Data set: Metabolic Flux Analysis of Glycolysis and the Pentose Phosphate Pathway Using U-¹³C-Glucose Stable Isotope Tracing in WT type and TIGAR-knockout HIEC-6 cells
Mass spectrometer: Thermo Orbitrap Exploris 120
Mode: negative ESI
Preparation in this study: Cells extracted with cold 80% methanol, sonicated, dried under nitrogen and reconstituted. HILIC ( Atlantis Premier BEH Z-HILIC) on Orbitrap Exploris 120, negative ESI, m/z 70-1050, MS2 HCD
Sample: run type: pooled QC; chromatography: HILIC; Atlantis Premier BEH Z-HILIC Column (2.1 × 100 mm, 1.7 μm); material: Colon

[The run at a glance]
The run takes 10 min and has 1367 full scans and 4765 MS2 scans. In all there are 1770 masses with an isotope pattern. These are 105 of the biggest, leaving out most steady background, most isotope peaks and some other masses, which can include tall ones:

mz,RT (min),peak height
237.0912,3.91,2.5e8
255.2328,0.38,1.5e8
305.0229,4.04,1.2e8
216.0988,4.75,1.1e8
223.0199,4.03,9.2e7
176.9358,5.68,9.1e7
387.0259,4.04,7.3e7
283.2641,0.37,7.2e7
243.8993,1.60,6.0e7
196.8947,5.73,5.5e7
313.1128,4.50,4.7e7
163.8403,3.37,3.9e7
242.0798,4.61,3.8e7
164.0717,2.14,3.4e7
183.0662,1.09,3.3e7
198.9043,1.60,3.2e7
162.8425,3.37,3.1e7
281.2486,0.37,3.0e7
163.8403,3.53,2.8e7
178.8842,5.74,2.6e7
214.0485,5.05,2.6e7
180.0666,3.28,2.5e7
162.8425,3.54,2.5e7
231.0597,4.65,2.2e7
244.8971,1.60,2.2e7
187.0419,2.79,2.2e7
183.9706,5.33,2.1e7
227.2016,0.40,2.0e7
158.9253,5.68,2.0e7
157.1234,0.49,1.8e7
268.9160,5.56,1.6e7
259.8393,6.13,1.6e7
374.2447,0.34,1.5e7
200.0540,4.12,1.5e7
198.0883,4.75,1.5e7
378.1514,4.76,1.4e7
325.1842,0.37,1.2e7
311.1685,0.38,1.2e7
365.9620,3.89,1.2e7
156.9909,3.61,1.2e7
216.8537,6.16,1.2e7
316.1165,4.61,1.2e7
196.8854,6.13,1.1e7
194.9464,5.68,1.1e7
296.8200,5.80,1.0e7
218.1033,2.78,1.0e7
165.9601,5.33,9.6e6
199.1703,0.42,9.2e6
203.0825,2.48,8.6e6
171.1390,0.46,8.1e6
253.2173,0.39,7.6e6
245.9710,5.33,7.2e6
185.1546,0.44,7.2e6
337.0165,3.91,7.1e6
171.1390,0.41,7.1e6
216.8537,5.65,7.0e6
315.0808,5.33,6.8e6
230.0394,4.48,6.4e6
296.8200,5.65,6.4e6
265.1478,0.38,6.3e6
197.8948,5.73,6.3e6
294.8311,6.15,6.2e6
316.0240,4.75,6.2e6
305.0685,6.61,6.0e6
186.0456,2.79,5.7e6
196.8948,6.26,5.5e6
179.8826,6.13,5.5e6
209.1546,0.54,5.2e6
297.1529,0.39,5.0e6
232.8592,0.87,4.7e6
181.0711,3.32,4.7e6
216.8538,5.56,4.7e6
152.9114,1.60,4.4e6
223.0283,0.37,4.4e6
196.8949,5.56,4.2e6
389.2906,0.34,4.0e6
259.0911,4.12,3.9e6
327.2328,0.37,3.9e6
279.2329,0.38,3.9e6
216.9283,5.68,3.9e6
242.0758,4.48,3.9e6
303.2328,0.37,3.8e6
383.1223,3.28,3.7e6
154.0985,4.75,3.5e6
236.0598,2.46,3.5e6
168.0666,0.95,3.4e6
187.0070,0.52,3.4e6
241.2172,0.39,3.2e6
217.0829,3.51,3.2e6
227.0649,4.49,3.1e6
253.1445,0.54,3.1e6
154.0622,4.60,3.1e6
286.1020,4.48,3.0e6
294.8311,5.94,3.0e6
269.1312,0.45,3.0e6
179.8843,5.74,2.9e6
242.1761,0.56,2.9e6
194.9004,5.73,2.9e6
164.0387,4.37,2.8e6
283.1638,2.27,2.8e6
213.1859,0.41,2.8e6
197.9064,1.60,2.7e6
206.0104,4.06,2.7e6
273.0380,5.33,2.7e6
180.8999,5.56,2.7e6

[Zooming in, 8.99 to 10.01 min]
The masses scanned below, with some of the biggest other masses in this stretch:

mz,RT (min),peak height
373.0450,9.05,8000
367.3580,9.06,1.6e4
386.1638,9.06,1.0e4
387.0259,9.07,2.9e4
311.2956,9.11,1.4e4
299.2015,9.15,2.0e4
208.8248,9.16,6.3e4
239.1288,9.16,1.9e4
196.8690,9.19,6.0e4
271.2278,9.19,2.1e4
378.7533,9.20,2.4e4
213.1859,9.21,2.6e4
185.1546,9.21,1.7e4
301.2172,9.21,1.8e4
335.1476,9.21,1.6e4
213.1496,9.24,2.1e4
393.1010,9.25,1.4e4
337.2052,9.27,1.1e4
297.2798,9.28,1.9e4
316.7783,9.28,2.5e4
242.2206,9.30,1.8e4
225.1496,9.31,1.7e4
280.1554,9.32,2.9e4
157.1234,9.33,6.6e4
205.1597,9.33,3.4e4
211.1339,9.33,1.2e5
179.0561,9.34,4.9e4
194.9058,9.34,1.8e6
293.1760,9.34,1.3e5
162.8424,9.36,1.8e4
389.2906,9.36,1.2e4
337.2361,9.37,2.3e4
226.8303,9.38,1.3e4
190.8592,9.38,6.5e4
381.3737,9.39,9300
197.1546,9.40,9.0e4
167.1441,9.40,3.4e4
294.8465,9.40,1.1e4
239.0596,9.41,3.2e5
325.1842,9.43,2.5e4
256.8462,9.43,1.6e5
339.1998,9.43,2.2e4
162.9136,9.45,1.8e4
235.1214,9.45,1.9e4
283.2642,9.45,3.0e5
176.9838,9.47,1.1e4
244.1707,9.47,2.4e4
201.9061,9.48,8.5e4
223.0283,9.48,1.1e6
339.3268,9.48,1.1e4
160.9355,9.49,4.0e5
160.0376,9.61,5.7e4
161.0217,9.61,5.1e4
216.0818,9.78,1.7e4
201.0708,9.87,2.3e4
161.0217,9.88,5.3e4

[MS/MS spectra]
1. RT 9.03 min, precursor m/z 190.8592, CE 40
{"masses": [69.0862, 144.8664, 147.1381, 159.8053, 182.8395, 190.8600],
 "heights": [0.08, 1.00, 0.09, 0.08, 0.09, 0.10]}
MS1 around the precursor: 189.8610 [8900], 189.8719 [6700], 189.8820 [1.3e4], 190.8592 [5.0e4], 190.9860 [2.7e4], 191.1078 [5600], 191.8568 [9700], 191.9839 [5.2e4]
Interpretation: Likely inorganic or metal-containing ion. Confidence 0.65. The spectrum may be mixed.

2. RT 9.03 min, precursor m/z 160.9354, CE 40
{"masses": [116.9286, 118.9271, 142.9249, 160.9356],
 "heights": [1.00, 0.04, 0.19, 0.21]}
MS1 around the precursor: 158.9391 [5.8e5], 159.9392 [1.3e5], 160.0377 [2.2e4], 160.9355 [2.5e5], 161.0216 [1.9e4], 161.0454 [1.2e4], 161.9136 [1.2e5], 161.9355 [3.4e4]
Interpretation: Likely inorganic or metal-containing ion. Confidence 0.80.

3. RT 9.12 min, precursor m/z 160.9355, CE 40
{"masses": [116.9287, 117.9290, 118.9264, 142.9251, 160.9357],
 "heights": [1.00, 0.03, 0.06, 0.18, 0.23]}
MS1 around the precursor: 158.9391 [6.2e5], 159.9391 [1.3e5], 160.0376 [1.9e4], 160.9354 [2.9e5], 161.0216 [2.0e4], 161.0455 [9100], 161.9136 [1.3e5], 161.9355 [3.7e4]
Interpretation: Likely inorganic or metal-containing ion. Confidence 0.80.

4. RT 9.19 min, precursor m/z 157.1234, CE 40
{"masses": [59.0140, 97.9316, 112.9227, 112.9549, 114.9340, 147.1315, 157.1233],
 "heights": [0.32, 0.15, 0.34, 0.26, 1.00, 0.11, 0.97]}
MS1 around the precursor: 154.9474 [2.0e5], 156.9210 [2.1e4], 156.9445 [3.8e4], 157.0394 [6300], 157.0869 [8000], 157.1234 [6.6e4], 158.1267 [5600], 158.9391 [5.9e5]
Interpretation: C9H17O2-; most likely C9H18O2 as [M-H]-. No structure assigned. The spectrum may be mixed.

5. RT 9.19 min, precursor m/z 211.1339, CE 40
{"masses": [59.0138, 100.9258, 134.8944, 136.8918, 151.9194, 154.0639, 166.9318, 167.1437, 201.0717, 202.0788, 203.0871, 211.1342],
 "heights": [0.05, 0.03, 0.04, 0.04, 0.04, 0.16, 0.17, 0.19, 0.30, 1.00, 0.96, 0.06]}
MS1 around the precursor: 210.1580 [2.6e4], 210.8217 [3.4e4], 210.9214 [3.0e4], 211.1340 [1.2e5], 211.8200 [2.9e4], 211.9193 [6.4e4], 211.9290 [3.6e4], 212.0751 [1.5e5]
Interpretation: C12H19O3-; most likely C12H20O3 as [M-H]-. No structure assigned. Much of the strong signal is not assigned to this ion.

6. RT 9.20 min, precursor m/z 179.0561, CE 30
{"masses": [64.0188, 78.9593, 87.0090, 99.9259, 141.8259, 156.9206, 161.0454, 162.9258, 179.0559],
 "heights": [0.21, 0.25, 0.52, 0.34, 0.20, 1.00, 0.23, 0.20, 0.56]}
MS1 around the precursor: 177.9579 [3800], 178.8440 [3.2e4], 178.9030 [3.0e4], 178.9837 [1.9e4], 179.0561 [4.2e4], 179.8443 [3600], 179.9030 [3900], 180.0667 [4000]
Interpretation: Ion formula C6H11O6-; adduct and structure open. The spectrum may be mixed.

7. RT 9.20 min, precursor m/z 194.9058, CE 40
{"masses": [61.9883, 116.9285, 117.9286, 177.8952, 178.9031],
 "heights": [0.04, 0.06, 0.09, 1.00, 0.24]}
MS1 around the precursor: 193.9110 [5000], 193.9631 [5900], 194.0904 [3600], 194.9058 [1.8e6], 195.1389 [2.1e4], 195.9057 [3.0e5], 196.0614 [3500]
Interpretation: Likely inorganic or metal-containing ion. Confidence 0.80.

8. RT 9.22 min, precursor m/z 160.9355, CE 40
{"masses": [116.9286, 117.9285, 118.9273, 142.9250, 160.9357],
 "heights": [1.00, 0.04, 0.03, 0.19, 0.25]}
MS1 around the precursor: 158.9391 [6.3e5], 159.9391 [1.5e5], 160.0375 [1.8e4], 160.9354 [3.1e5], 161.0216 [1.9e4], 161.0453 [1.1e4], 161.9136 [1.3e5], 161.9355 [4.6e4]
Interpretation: Likely inorganic or metal-containing ion. Confidence 0.80.

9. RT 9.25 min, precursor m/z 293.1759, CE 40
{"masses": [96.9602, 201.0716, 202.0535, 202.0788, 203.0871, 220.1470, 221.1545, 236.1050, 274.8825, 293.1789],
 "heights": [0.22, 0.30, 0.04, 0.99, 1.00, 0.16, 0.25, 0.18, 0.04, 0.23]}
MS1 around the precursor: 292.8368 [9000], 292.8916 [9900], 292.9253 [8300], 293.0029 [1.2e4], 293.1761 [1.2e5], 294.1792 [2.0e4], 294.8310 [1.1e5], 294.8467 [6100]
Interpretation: Tentative composition C17H25O4-. Much of the strong signal is not assigned to this ion.

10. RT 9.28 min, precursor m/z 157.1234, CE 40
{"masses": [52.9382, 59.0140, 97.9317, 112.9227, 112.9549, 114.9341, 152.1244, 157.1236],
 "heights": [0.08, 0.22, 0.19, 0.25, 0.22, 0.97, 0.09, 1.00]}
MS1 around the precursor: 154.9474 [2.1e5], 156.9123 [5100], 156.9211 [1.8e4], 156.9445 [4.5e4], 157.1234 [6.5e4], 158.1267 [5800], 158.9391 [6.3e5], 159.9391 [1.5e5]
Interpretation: C9H17O2-; most likely C9H18O2 as [M-H]-. No structure assigned. The spectrum may be mixed.

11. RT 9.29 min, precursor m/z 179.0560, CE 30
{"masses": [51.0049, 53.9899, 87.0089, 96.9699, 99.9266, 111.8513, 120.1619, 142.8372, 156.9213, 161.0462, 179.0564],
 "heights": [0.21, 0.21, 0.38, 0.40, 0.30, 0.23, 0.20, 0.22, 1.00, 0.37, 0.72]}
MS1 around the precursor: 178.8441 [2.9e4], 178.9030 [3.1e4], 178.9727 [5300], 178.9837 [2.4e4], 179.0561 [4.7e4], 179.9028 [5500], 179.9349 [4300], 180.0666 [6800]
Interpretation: Ion formula C6H11O6-; adduct and structure open. The spectrum may be mixed.

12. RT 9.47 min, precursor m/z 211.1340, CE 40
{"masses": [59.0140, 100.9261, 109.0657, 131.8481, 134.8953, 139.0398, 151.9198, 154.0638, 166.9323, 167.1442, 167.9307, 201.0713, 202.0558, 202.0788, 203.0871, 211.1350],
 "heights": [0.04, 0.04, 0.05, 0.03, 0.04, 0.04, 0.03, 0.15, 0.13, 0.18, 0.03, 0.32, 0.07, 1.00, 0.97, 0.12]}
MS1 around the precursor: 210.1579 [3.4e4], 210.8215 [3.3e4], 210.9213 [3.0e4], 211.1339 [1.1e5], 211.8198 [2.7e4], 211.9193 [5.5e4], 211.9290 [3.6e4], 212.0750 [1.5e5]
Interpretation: C12H19O3-; most likely C12H20O3 as [M-H]-. No structure assigned. Much of the strong signal is not assigned to this ion.

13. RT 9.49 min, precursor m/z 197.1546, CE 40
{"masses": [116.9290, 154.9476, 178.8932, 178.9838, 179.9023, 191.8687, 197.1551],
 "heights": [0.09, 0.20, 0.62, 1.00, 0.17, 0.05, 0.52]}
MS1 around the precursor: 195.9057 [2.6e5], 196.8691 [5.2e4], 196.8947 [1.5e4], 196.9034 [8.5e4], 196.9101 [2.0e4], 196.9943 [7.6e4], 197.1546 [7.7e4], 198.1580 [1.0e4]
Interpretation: Tentative composition C12H21O2-. Much of the strong signal is not assigned to this ion. The spectrum may be mixed.

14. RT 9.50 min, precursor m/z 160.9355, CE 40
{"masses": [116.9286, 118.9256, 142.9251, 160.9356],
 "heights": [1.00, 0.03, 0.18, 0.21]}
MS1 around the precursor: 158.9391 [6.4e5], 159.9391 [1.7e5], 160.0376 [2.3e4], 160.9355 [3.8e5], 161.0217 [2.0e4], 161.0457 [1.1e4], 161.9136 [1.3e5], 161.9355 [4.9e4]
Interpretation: Likely inorganic or metal-containing ion. Confidence 0.80.

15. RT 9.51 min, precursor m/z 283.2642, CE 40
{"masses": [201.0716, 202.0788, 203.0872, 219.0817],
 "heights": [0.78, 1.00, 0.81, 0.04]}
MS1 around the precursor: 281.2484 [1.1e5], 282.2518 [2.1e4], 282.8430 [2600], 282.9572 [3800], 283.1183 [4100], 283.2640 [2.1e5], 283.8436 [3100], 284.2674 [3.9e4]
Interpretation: Ion formula C18H35O2-; adduct and structure open. Much of the strong signal is not assigned to this ion.

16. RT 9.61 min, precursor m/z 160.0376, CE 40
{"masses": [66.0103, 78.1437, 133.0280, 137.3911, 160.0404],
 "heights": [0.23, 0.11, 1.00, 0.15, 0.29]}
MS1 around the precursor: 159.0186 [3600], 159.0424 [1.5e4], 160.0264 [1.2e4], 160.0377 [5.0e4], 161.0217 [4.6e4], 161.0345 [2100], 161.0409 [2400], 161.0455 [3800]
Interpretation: Tentative composition C5H2N7-. This scan alone may not settle the call.

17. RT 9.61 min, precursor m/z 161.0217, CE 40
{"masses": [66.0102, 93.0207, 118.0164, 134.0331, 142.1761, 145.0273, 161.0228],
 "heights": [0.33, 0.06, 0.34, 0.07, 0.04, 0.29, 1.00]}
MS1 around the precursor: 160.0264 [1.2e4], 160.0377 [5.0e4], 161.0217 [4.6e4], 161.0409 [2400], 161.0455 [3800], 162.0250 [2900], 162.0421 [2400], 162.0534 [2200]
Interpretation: C5HN6O-; most likely C5H2N6O as [M-H]-. No structure assigned. Confidence 0.77.

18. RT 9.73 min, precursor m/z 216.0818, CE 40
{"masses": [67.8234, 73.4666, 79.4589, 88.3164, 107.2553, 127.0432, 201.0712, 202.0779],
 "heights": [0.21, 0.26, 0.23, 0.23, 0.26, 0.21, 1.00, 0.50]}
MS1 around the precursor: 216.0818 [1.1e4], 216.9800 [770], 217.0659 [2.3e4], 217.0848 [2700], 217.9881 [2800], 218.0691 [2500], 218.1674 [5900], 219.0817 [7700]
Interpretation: Ion formula C16H10N-; adduct and structure open.

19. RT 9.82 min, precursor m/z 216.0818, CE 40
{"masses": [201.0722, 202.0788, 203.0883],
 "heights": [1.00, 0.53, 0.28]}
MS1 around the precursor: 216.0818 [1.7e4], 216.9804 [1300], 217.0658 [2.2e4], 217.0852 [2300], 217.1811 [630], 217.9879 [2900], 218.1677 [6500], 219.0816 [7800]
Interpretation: Tentative composition C16H10N-. This scan alone may not settle the call.

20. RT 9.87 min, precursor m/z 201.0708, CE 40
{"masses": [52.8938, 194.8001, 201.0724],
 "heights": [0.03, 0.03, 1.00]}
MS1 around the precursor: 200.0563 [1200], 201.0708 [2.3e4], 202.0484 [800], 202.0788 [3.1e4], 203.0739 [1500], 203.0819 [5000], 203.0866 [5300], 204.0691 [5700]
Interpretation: Tentative composition C16H9-. Possibly formed in the source.

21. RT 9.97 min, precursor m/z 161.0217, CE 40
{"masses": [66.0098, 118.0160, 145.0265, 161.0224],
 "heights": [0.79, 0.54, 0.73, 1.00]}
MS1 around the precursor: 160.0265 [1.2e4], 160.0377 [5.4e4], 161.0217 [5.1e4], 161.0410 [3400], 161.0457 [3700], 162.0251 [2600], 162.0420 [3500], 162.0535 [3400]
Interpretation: C5HN6O-; most likely C5H2N6O as [M-H]-. No structure assigned. Confidence 0.78.

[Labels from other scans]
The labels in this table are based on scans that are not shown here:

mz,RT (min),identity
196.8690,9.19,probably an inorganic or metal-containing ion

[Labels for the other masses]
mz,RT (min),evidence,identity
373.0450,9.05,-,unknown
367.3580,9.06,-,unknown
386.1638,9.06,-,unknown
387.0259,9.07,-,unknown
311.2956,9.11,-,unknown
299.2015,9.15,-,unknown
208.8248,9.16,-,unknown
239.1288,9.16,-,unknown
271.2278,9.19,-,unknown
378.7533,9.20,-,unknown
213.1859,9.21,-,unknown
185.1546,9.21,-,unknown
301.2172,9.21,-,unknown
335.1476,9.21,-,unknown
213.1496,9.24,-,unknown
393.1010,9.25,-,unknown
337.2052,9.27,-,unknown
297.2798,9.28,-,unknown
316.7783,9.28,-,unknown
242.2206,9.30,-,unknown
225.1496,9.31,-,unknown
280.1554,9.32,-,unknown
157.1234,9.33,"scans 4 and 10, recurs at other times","probably C9H18O2 [M-H]- (the spectrum may be mixed) (perhaps background, or a peak's tail)"
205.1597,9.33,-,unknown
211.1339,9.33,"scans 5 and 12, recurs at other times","probably C12H20O3 [M-H]- (the spectrum may be mixed) (perhaps background, or a peak's tail)"
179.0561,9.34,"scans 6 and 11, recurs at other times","probably C6H11O6- (the spectrum may be mixed) (perhaps background, or a peak's tail)"
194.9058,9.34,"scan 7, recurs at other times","probably an inorganic or metal-containing ion (perhaps background, or a peak's tail)"
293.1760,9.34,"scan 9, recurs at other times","tentatively C17H25O4- (the spectrum may be mixed) (perhaps background, or a peak's tail)"
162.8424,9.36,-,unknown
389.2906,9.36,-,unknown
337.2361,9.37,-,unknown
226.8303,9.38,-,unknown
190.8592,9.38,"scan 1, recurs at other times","probably an inorganic or metal-containing ion (perhaps background, or a peak's tail)"
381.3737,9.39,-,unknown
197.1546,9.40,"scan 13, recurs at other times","tentatively C12H21O2- (the spectrum may be mixed) (perhaps background, or a peak's tail)"
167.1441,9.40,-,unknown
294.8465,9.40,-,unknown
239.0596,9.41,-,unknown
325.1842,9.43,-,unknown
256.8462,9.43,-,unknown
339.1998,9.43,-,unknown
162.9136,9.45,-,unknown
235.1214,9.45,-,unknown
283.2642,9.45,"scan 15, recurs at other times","probably C18H35O2- (the spectrum may be mixed) (perhaps background, or a peak's tail)"
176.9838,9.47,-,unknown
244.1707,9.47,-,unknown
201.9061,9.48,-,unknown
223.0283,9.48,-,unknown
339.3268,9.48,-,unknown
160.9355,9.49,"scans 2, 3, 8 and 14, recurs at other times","probably an inorganic or metal-containing ion (perhaps background, or a peak's tail)"
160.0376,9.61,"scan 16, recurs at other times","tentatively C5H2N7- (perhaps background, or a peak's tail)"
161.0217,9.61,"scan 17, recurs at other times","probably C5H2N6O [M-H]- (perhaps background, or a peak's tail)"
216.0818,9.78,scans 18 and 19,probably C16H10N-
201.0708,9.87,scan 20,tentatively C16H9-
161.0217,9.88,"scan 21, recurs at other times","probably C5H2N6O [M-H]- (perhaps background, or a peak's tail)"